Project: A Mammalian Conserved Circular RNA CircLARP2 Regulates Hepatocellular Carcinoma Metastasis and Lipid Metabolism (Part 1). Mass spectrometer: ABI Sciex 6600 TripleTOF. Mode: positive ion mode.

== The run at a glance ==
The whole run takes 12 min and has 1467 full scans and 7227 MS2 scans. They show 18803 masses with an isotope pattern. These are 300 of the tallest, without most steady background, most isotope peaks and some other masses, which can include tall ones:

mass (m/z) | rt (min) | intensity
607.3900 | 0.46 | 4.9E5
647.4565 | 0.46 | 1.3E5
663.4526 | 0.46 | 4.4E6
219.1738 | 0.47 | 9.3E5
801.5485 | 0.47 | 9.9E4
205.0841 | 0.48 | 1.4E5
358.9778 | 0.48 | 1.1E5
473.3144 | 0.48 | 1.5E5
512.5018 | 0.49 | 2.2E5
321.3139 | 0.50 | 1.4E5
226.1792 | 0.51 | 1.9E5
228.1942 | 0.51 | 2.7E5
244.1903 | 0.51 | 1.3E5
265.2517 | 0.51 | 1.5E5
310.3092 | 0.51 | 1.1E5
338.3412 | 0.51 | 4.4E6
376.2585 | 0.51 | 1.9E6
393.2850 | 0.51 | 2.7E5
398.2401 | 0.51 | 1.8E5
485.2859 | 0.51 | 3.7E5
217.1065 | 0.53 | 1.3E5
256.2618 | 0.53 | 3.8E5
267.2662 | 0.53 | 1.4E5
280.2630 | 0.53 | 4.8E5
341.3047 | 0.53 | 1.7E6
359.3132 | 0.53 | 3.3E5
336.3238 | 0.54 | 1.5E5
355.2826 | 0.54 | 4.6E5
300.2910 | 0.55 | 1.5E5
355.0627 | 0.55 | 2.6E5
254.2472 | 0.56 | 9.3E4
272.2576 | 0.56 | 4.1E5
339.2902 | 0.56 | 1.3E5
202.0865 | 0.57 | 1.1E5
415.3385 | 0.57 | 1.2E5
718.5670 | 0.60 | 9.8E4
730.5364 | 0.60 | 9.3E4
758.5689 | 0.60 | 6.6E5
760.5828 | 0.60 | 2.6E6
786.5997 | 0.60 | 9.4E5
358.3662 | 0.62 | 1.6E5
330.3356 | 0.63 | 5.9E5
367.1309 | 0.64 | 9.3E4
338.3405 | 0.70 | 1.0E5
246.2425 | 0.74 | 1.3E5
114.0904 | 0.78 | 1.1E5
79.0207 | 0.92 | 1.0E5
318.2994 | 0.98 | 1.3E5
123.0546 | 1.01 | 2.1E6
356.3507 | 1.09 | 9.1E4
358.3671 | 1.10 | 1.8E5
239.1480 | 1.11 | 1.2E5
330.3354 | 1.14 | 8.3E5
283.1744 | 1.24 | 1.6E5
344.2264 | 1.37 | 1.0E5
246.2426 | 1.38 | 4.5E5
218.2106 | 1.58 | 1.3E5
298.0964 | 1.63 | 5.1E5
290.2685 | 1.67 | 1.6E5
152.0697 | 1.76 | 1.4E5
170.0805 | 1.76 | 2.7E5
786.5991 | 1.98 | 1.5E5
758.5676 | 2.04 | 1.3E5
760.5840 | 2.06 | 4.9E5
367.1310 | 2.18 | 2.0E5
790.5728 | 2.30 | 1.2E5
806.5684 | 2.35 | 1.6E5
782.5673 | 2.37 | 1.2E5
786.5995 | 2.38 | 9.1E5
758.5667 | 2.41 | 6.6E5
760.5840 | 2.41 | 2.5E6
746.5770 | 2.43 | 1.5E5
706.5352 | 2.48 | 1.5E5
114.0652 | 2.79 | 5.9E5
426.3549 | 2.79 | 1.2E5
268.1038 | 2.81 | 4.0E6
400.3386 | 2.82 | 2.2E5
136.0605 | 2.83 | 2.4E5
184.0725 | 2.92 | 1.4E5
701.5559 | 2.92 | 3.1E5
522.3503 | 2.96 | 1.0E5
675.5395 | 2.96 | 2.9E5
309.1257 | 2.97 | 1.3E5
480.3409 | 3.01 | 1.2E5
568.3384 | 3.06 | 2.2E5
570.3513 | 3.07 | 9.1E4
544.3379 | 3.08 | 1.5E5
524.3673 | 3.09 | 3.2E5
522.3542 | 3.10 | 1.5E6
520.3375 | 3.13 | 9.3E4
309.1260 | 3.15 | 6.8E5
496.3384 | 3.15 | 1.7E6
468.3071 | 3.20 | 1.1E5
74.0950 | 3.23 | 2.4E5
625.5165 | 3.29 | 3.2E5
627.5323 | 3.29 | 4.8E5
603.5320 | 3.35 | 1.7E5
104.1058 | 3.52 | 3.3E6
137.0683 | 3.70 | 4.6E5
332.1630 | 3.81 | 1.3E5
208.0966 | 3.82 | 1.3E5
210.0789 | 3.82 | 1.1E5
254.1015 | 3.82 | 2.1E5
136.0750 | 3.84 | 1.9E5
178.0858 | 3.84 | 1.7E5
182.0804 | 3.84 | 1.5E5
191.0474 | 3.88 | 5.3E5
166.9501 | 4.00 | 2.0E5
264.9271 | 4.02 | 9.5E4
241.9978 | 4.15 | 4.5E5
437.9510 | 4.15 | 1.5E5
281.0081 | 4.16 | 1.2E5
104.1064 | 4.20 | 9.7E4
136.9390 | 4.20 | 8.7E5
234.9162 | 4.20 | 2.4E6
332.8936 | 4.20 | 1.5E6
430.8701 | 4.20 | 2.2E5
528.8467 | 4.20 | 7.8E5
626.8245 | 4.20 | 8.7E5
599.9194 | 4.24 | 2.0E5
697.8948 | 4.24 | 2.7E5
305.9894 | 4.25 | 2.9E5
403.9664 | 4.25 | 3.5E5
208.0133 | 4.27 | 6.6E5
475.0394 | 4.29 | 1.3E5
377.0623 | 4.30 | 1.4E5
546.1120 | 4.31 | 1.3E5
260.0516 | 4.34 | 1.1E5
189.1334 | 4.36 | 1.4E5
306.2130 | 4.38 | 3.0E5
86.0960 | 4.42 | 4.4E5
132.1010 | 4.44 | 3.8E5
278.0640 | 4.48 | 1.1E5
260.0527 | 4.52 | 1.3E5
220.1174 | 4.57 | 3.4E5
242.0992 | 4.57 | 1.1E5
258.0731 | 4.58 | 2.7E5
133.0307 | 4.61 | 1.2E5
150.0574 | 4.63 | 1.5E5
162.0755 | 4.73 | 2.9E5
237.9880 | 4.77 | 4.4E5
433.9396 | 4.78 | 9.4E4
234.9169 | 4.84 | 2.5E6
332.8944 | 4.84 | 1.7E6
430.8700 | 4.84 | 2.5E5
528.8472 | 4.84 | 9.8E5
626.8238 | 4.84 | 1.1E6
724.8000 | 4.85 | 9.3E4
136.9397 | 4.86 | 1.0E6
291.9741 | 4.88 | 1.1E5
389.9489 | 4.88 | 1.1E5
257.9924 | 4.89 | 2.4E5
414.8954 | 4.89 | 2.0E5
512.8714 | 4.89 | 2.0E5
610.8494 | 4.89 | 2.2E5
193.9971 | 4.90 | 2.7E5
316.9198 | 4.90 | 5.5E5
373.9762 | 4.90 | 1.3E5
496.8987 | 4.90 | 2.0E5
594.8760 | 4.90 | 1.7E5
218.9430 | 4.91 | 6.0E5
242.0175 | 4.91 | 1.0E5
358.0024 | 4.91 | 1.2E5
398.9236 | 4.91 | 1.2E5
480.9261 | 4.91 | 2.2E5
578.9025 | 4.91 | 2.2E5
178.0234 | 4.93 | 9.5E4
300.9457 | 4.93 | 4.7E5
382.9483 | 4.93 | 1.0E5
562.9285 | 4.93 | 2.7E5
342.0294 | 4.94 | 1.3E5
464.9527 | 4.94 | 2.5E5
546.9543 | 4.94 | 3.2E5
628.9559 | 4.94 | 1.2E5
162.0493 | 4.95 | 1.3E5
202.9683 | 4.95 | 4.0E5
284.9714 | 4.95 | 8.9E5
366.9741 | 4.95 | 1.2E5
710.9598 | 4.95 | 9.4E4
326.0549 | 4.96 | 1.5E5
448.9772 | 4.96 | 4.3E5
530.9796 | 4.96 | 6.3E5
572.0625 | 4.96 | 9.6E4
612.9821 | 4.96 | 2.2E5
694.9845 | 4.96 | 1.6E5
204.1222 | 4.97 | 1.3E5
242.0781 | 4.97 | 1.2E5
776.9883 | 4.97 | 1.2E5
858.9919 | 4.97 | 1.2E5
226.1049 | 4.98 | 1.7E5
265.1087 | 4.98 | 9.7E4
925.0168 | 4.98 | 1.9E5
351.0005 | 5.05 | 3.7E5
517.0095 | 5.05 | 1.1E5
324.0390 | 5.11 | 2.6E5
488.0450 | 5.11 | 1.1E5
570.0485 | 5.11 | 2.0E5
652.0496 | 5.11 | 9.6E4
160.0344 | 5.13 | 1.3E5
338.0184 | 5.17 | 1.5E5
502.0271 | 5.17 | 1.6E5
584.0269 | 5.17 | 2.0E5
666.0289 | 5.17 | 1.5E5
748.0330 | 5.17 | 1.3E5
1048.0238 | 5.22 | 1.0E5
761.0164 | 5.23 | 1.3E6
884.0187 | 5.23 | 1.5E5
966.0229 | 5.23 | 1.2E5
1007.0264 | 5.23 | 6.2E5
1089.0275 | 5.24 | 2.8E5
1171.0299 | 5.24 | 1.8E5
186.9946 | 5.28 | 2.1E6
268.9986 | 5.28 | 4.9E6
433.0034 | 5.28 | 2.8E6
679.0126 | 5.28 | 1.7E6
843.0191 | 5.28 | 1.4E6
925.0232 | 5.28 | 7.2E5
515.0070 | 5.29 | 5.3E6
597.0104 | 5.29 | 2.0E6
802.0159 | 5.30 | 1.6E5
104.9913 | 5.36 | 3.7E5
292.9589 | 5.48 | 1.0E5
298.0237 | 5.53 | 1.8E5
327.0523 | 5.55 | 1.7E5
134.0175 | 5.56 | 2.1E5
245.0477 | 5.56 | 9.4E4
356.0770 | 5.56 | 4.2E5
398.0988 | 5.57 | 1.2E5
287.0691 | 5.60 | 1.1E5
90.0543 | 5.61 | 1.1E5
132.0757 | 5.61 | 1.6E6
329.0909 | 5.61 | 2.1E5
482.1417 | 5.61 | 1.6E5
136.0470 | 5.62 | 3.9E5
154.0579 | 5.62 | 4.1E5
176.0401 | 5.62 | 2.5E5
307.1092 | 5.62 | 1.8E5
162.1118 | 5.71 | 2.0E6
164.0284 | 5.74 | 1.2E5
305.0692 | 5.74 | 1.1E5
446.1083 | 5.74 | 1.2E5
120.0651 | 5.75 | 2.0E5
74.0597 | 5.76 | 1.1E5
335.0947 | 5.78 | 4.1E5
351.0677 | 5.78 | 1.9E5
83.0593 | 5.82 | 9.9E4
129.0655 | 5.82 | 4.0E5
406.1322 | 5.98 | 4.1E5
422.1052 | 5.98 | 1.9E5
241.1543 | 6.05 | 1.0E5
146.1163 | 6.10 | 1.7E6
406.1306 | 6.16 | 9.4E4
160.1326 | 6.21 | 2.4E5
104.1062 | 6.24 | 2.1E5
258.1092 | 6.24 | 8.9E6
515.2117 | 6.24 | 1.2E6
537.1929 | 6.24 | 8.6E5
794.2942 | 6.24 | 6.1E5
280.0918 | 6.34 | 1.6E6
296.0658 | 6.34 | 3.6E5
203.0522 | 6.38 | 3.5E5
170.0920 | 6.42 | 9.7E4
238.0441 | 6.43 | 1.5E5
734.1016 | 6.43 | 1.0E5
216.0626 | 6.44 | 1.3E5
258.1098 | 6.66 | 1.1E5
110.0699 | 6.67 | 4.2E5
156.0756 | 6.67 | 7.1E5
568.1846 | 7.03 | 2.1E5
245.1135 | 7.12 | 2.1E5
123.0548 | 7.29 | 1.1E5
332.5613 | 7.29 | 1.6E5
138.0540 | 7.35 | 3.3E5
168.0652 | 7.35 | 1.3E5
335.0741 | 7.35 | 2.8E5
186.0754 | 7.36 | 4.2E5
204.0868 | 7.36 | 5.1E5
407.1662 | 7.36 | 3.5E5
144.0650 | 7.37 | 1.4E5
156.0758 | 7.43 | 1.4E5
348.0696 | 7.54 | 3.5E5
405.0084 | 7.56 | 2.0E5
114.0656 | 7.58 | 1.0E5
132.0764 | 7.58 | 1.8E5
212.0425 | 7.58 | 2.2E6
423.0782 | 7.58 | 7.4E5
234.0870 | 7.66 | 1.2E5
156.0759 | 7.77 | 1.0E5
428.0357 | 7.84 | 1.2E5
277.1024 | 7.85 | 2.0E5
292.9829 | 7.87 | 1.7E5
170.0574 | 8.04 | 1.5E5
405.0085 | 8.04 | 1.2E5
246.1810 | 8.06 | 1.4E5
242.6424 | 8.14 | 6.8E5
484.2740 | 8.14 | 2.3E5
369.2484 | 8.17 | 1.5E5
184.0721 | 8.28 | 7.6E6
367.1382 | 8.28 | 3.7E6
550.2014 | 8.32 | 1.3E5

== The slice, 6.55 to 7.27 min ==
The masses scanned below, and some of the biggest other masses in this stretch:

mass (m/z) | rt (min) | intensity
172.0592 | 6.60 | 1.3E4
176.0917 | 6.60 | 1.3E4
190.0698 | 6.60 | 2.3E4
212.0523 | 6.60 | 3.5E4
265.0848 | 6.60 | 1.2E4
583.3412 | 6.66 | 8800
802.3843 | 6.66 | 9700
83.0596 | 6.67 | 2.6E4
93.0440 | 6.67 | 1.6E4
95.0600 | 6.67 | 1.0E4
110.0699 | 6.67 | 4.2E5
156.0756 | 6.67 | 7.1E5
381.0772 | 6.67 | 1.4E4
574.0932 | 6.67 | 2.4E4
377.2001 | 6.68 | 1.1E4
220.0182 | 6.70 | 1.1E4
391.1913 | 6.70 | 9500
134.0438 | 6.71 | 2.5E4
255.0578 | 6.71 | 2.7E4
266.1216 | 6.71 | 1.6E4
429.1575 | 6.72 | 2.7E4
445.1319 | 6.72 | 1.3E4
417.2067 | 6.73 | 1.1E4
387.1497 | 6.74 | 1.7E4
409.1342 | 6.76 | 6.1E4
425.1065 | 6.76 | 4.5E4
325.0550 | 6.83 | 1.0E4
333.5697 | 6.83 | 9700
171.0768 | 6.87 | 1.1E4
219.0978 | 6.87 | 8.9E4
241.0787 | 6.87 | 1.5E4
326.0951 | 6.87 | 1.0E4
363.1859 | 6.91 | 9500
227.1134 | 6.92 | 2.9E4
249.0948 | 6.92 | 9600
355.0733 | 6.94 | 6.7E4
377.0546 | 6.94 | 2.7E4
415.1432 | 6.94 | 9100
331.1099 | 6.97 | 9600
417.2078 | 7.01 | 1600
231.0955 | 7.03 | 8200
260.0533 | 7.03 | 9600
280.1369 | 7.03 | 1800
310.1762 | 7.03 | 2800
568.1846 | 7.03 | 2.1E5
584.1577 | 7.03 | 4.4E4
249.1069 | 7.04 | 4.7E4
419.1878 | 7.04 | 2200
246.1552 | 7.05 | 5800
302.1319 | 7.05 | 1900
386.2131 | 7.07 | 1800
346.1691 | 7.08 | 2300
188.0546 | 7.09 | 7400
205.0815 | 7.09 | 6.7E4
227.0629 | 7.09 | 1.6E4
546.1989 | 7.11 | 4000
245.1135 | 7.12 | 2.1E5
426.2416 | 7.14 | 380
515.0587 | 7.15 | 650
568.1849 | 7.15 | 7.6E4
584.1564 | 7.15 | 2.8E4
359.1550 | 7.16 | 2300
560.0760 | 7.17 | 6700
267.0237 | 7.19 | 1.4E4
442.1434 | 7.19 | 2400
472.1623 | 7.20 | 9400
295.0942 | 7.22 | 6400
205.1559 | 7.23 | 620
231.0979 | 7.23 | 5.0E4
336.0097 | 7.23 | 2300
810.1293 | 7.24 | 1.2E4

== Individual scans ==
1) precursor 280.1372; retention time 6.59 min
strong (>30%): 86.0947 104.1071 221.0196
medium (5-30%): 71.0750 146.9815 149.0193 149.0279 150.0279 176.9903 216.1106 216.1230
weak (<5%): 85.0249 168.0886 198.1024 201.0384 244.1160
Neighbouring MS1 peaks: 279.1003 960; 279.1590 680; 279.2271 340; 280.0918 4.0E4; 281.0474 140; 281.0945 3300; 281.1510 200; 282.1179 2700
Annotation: Losses from the precursor: C6H8O6 to 104.1071. Low-mass fragments fit 104.1071 C5H14NO+. Commonly read as 104.1071 (choline), though other structures fit. The spectrum may be mixed.

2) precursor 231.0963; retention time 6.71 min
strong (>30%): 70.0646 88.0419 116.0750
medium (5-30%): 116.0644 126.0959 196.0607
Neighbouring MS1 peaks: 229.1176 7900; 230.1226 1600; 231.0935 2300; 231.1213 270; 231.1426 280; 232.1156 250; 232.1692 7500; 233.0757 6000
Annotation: Ion formula probably C9H15N2O5+. This scan alone may not settle the call. Some main peaks are unassigned, so the spectrum may be mixed.

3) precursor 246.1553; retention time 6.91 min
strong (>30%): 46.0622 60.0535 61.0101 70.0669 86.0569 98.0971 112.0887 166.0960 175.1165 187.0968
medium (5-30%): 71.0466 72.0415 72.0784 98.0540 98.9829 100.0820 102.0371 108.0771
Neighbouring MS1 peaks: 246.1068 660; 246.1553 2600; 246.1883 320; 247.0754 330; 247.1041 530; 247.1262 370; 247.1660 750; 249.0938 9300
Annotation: Ion formula C9H20N5O3+; adduct and structure open. This scan alone may not settle the call. Some main peaks are unassigned, so the spectrum may be mixed.

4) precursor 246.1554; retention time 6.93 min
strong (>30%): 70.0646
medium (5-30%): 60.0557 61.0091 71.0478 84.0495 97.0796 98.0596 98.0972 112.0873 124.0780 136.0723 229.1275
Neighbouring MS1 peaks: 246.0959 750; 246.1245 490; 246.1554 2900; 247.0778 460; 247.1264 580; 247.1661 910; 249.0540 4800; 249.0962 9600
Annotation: C9H20N5O3+; most likely C9H19N5O3 as [M+H]+. No structure assigned.
Chance of each structure for C9H19N5O3 [M+H]+:
- Arginylalanine, CC(NC(=O)C(N)CCCNC(=N)N)C(=O)O, p=42%
- alanylarginine, CC(N)C(=O)NC(CCCN=C(N)N)C(=O)O, p=5%
- other, p=53%
Fragment ions:
- 70.0646 = C4H8N+
- 98.0596 = C5H8NO+
- 98.0972 = C6H12N+
- 112.0873 = C5H10N3+
- 136.0723 = C3H10N3O3+
- 229.1275 = C9H17N4O3+ (NH3 lost)

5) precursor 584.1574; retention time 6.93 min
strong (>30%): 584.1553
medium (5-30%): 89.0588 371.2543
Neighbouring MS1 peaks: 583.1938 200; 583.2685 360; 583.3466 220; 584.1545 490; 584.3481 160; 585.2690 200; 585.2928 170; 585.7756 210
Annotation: Ion formula probably C20H35KNO16+. Another ion of the same compound would help confirm this. The spectrum may be mixed.
Fragment ions:
- 89.0588 = C4H9O2+
- 584.1553 = C20H35KNO16+ (precursor)

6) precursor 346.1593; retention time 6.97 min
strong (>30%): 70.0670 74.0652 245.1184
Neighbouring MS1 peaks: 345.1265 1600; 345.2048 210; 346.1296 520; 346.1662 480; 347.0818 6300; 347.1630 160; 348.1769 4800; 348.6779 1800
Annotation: Ion formula probably C14H24N3O7+. Some main peaks are unassigned, so the spectrum may be mixed.

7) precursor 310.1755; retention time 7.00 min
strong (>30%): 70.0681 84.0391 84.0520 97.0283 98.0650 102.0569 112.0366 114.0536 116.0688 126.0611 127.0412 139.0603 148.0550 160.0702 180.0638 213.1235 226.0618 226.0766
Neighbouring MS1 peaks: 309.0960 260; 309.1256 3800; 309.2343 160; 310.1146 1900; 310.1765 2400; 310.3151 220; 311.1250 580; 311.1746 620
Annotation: Ion formula probably C15H24N3O4+. The call may need more than this one scan. Some main peaks are unassigned, so the spectrum may be mixed. The spectrum may be mixed.

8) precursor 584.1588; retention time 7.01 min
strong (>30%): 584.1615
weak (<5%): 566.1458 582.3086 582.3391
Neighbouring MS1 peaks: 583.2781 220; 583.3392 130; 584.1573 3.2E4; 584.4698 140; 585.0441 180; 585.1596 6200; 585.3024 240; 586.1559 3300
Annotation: Ion formula probably C20H35KNO16+. Another ion of the same compound would help confirm this.

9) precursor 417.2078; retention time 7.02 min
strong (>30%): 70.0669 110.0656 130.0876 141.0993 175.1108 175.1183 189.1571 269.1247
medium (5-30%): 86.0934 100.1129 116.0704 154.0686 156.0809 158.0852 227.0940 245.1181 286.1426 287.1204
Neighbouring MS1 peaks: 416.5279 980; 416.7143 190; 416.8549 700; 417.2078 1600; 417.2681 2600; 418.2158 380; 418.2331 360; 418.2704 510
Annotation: Low-mass fragments fit 156.0809 C11H10N+, 116.0704 C5H10NO2+, 100.1129 C6H14N+. The spectrum may be mixed.

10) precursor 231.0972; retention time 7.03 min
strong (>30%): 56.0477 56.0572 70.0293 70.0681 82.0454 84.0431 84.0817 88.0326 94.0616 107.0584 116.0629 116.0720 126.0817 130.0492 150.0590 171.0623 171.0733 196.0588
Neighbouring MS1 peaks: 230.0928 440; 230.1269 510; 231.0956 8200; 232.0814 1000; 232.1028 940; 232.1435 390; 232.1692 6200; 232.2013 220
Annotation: Ion formula probably C9H15N2O5+.

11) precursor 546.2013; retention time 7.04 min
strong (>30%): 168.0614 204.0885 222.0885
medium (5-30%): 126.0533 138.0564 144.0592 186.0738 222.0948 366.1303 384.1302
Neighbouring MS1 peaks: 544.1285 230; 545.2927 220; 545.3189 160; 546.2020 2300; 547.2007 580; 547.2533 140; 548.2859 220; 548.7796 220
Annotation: Ion formula probably C20H36NO16+. This scan alone may not settle the call.

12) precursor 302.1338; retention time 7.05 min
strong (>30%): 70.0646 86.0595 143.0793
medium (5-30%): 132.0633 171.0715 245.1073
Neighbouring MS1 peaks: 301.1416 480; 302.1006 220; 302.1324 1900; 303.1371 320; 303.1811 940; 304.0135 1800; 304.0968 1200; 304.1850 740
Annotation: Low-mass fragments fit 86.0595 C4H8NO+, 70.0646 C4H8N+. Commonly read as 70.0646 (proline immonium), though other structures fit.

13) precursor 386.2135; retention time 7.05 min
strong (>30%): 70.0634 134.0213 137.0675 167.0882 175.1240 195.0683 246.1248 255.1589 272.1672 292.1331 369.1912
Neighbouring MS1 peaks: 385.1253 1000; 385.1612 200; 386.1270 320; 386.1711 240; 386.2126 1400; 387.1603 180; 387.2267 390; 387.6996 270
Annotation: Ion formula probably C15H28N7O5+.
Fragment ions:
- 175.1240 = C11H15N2+
- 246.1248 = C13H16N3O2+

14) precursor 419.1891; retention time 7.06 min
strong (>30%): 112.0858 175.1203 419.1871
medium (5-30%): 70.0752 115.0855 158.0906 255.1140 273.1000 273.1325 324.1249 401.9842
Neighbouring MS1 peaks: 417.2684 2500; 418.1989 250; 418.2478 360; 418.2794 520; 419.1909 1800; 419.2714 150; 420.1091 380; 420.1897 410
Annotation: Losses from the precursor: C6H10O4 to 273.1325. Low-mass fragments fit 115.0855 C5H11N2O+.

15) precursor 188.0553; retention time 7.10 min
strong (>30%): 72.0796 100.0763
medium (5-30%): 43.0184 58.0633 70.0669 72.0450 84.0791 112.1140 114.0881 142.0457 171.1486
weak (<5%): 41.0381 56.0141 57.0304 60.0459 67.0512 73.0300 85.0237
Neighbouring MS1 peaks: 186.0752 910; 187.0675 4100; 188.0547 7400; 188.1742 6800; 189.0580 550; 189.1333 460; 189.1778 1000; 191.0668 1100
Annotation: Ion formula C7H10NO5+; adduct and structure open.
Fragment ions:
- 43.0184 = C2H3O+
- 72.0450 = C3H6NO+
- 72.0796 = C4H10N+
- 100.0763 = C5H10NO+ (C2O4 lost)

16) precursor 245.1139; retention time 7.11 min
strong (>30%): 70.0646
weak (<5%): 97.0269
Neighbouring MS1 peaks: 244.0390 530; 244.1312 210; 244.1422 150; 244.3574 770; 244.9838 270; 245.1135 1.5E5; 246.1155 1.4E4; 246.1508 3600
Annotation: Tentatively Prolylglutamic acid, O=C(O)CCC(NC(=O)C1CCCN1)C(=O)O or a related isomer (C10H16N2O5, [M+H]+). Class: Carboxylic acids and derivatives.
Fragment ions:
- 70.0646 = C4H8N+

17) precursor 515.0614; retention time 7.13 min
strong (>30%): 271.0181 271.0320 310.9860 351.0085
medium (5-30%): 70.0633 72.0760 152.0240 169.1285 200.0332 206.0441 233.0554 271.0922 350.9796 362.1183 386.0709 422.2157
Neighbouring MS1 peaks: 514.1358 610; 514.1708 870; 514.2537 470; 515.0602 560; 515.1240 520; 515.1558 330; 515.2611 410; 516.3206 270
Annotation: Ranked ion formulas (unconfirmed): C15H19N2O18+, score 0.12. The spectrum may be mixed.

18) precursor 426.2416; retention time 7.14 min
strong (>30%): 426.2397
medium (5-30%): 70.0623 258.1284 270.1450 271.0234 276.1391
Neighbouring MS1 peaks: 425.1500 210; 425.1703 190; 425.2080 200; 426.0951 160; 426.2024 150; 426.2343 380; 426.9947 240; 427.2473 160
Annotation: Ion formula probably C29H32NO2+.

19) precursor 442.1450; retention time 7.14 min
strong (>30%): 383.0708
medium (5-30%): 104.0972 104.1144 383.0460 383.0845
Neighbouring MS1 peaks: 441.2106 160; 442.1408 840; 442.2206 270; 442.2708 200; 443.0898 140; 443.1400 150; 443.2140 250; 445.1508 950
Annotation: Tentatively folic acid, Nc1nc(=O)c2nc(CNc3ccc(C(=O)NC(CCC(=O)O)C(=O)O)cc3)cnc2[nH]1 or a related isomer (C19H19N7O6, [M+H]+). Class: Carboxylic acids and derivatives. This scan alone may not settle the call. The spectrum may be mixed.
Chance of each structure for C19H19N7O6 [M+H]+:
- folic acid, Nc1nc(=O)c2nc(CNc3ccc(C(=O)NC(CCC(=O)O)C(=O)O)cc3)cnc2[nH]1, p=34%
- other, p=66%
Fragment ions:
- 383.0708 = C16H11N6O6+ (C3H9N lost)

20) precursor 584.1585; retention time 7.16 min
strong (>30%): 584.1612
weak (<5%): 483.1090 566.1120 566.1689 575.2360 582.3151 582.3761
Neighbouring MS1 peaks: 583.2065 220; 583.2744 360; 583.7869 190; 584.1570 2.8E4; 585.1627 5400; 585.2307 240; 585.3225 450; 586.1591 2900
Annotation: Ion formula probably C20H35KNO16+. Another ion of the same compound would help confirm this.

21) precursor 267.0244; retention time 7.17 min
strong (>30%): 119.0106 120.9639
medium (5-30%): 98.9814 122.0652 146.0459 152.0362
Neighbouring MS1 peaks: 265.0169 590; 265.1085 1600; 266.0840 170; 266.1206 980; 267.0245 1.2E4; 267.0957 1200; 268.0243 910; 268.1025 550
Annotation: Ion formula C6H13NaO8P+; adduct and structure open. Another ion of the same compound would help confirm this.

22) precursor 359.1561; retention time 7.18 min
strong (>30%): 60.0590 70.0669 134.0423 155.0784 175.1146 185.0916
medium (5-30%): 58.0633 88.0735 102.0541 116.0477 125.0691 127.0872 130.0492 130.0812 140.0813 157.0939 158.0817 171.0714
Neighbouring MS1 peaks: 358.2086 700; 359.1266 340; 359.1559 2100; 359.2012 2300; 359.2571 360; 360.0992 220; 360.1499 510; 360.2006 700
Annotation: Low-mass fragments fit 127.0872 C6H11N2O+, 102.0541 C4H8NO2+. The spectrum may be mixed.

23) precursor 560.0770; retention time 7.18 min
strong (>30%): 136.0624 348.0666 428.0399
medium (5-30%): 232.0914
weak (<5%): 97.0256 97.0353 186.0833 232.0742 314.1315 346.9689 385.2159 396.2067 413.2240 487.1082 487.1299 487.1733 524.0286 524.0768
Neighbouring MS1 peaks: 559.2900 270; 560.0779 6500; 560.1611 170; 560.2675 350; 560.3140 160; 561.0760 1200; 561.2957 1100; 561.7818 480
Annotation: [M+H]+ of C15H23N5O14P2: Adenosine 5'-diphosphoribose, Nc1ncnc2c1ncn2C1OC(COP(=O)(O)OP(=O)(O)OCC(O)C(O)C(O)C=O)C(O)C1O, or an isomer much like it. Class: Purine nucleotides.
Chance of each structure for C15H23N5O14P2 [M+H]+:
- Adenosine 5'-diphosphoribose, Nc1ncnc2c1ncn2C1OC(COP(=O)(O)OP(=O)(O)OCC2OC(O)C(O)C2O)C(O)C1O, p=13%
- other, p=87%
Fragment ions:
- 232.0914 = C8H14N3O5+

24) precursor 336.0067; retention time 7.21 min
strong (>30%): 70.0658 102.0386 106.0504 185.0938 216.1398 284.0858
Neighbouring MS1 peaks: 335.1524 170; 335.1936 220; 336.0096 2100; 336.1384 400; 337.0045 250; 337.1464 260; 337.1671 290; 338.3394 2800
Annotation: Ion formula probably C8H15KN3O5S2+. Another ion of the same compound would help confirm this.
Fragment ions:
- 70.0658 = C4H8N+
- 106.0504 = C3H8NO3+

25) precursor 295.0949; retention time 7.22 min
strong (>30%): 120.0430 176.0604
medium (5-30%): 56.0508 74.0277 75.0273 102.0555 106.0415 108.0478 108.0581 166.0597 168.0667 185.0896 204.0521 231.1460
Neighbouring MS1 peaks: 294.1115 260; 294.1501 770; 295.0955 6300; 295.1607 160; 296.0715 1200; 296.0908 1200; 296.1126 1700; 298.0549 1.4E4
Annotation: Ion formula probably C14H11N6O2+. Some main peaks are unassigned, so the spectrum may be mixed.

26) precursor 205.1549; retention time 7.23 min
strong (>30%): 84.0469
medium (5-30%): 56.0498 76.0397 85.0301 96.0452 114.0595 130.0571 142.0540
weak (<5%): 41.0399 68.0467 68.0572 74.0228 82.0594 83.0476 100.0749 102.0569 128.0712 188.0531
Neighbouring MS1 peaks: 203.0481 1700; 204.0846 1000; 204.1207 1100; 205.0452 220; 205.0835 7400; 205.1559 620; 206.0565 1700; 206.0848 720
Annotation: Low-mass fragments fit 76.0397 C2H6NO2+, 56.0498 C3H6N+. The spectrum may be mixed.

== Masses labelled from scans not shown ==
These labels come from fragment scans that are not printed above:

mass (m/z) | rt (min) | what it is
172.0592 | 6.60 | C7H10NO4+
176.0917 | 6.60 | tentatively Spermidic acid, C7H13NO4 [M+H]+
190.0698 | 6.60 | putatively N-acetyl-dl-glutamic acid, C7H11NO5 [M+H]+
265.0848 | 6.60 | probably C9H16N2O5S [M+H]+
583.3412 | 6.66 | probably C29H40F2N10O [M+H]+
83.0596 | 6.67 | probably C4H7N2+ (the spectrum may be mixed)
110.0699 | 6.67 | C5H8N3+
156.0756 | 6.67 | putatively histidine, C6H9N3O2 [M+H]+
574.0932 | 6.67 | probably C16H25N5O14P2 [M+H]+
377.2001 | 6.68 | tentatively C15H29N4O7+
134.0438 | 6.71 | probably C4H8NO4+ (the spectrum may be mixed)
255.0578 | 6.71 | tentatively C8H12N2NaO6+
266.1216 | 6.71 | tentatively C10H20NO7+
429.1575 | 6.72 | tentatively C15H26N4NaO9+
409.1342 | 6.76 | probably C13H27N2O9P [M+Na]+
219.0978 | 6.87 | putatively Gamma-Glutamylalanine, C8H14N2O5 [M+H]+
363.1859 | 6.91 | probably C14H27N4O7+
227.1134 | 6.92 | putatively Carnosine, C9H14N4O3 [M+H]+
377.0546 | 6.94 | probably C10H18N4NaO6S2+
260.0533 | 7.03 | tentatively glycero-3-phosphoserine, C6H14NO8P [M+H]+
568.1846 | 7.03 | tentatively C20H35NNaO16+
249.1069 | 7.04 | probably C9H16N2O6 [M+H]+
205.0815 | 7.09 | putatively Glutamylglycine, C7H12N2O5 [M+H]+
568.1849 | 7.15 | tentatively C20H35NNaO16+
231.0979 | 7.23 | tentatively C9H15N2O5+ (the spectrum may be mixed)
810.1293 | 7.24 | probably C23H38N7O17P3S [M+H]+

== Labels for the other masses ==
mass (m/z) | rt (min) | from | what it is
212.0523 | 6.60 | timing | probably [M+Na]+ of the molecule that gives 190.0698 (putatively N-acetyl-dl-glutamic acid)
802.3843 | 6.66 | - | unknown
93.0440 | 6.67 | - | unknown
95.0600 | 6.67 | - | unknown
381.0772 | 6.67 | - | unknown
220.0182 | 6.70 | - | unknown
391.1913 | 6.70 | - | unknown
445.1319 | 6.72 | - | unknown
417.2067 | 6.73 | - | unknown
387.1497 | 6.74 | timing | probably [M+H]+ of the molecule that gives 409.1342 (C13H27N2O9P)
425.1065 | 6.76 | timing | probably [M+K]+ of the molecule that gives 409.1342 (C13H27N2O9P)
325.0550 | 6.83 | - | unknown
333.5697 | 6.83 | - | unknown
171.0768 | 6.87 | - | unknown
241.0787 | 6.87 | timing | probably [M+Na]+ of the molecule that gives 219.0978 (putatively Gamma-Glutamylalanine)
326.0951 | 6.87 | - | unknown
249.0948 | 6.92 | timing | probably [M+Na]+ of the molecule that gives 227.1134 (putatively Carnosine)
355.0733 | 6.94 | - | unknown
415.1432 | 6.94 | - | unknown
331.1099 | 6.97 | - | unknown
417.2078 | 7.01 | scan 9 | unknown
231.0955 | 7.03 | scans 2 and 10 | tentatively C9H15N2O5+ (the spectrum may be mixed)
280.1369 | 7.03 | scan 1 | unknown
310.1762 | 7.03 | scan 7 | tentatively C15H24N3O4+ (the spectrum may be mixed)
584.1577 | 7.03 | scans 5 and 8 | tentatively C20H35KNO16+ (the spectrum may be mixed)
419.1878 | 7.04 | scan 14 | unknown
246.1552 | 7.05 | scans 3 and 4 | probably C9H19N5O3 [M+H]+
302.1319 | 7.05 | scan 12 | unknown
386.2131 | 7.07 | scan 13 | tentatively C15H28N7O5+
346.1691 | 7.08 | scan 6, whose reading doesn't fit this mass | unknown
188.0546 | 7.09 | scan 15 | C7H10NO5+
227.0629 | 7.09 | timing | probably [M+Na]+ of the molecule that gives 205.0815 (putatively Glutamylglycine)
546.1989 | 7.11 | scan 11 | tentatively C20H36NO16+
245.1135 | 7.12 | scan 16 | tentatively Prolylglutamic acid or an isomer, C10H16N2O5 [M+H]+
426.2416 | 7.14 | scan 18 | tentatively C29H32NO2+
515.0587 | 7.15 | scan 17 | unknown
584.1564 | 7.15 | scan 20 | tentatively C20H35KNO16+
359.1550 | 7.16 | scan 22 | unknown
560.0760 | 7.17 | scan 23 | Adenosine 5'-diphosphoribose or an isomer, C15H23N5O14P2 [M+H]+
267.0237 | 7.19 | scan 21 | probably C6H13NaO8P+
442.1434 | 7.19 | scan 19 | tentatively folic acid or an isomer, C19H19N7O6 [M+H]+ (the spectrum may be mixed)
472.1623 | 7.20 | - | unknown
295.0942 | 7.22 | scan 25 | tentatively C14H11N6O2+ (the spectrum may be mixed)
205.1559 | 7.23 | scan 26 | unknown
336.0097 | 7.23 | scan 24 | tentatively C8H15KN3O5S2+

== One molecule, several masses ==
- At 6.60 min, 2 masses probably come from one molecule, putatively N-acetyl-dl-glutamic acid (C7H11NO5): 190.0698 [M+H]+ and 212.0523 [M+Na]+.
- At 6.76 min, 3 masses probably come from one molecule, C13H27N2O9P: 409.1342 [M+Na]+, 387.1497 [M+H]+ and 425.1065 [M+K]+.
- At 6.87 min, 2 masses probably come from one molecule, putatively Gamma-Glutamylalanine (C8H14N2O5): 219.0978 [M+H]+ and 241.0787 [M+Na]+.
- At 6.92 min, 2 masses probably come from one molecule, putatively Carnosine (C9H14N4O3): 227.1134 [M+H]+ and 249.0948 [M+Na]+.
- At 7.09 min, 2 masses probably come from one molecule, putatively Glutamylglycine (C7H12N2O5): 205.0815 [M+H]+ and 227.0629 [M+Na]+.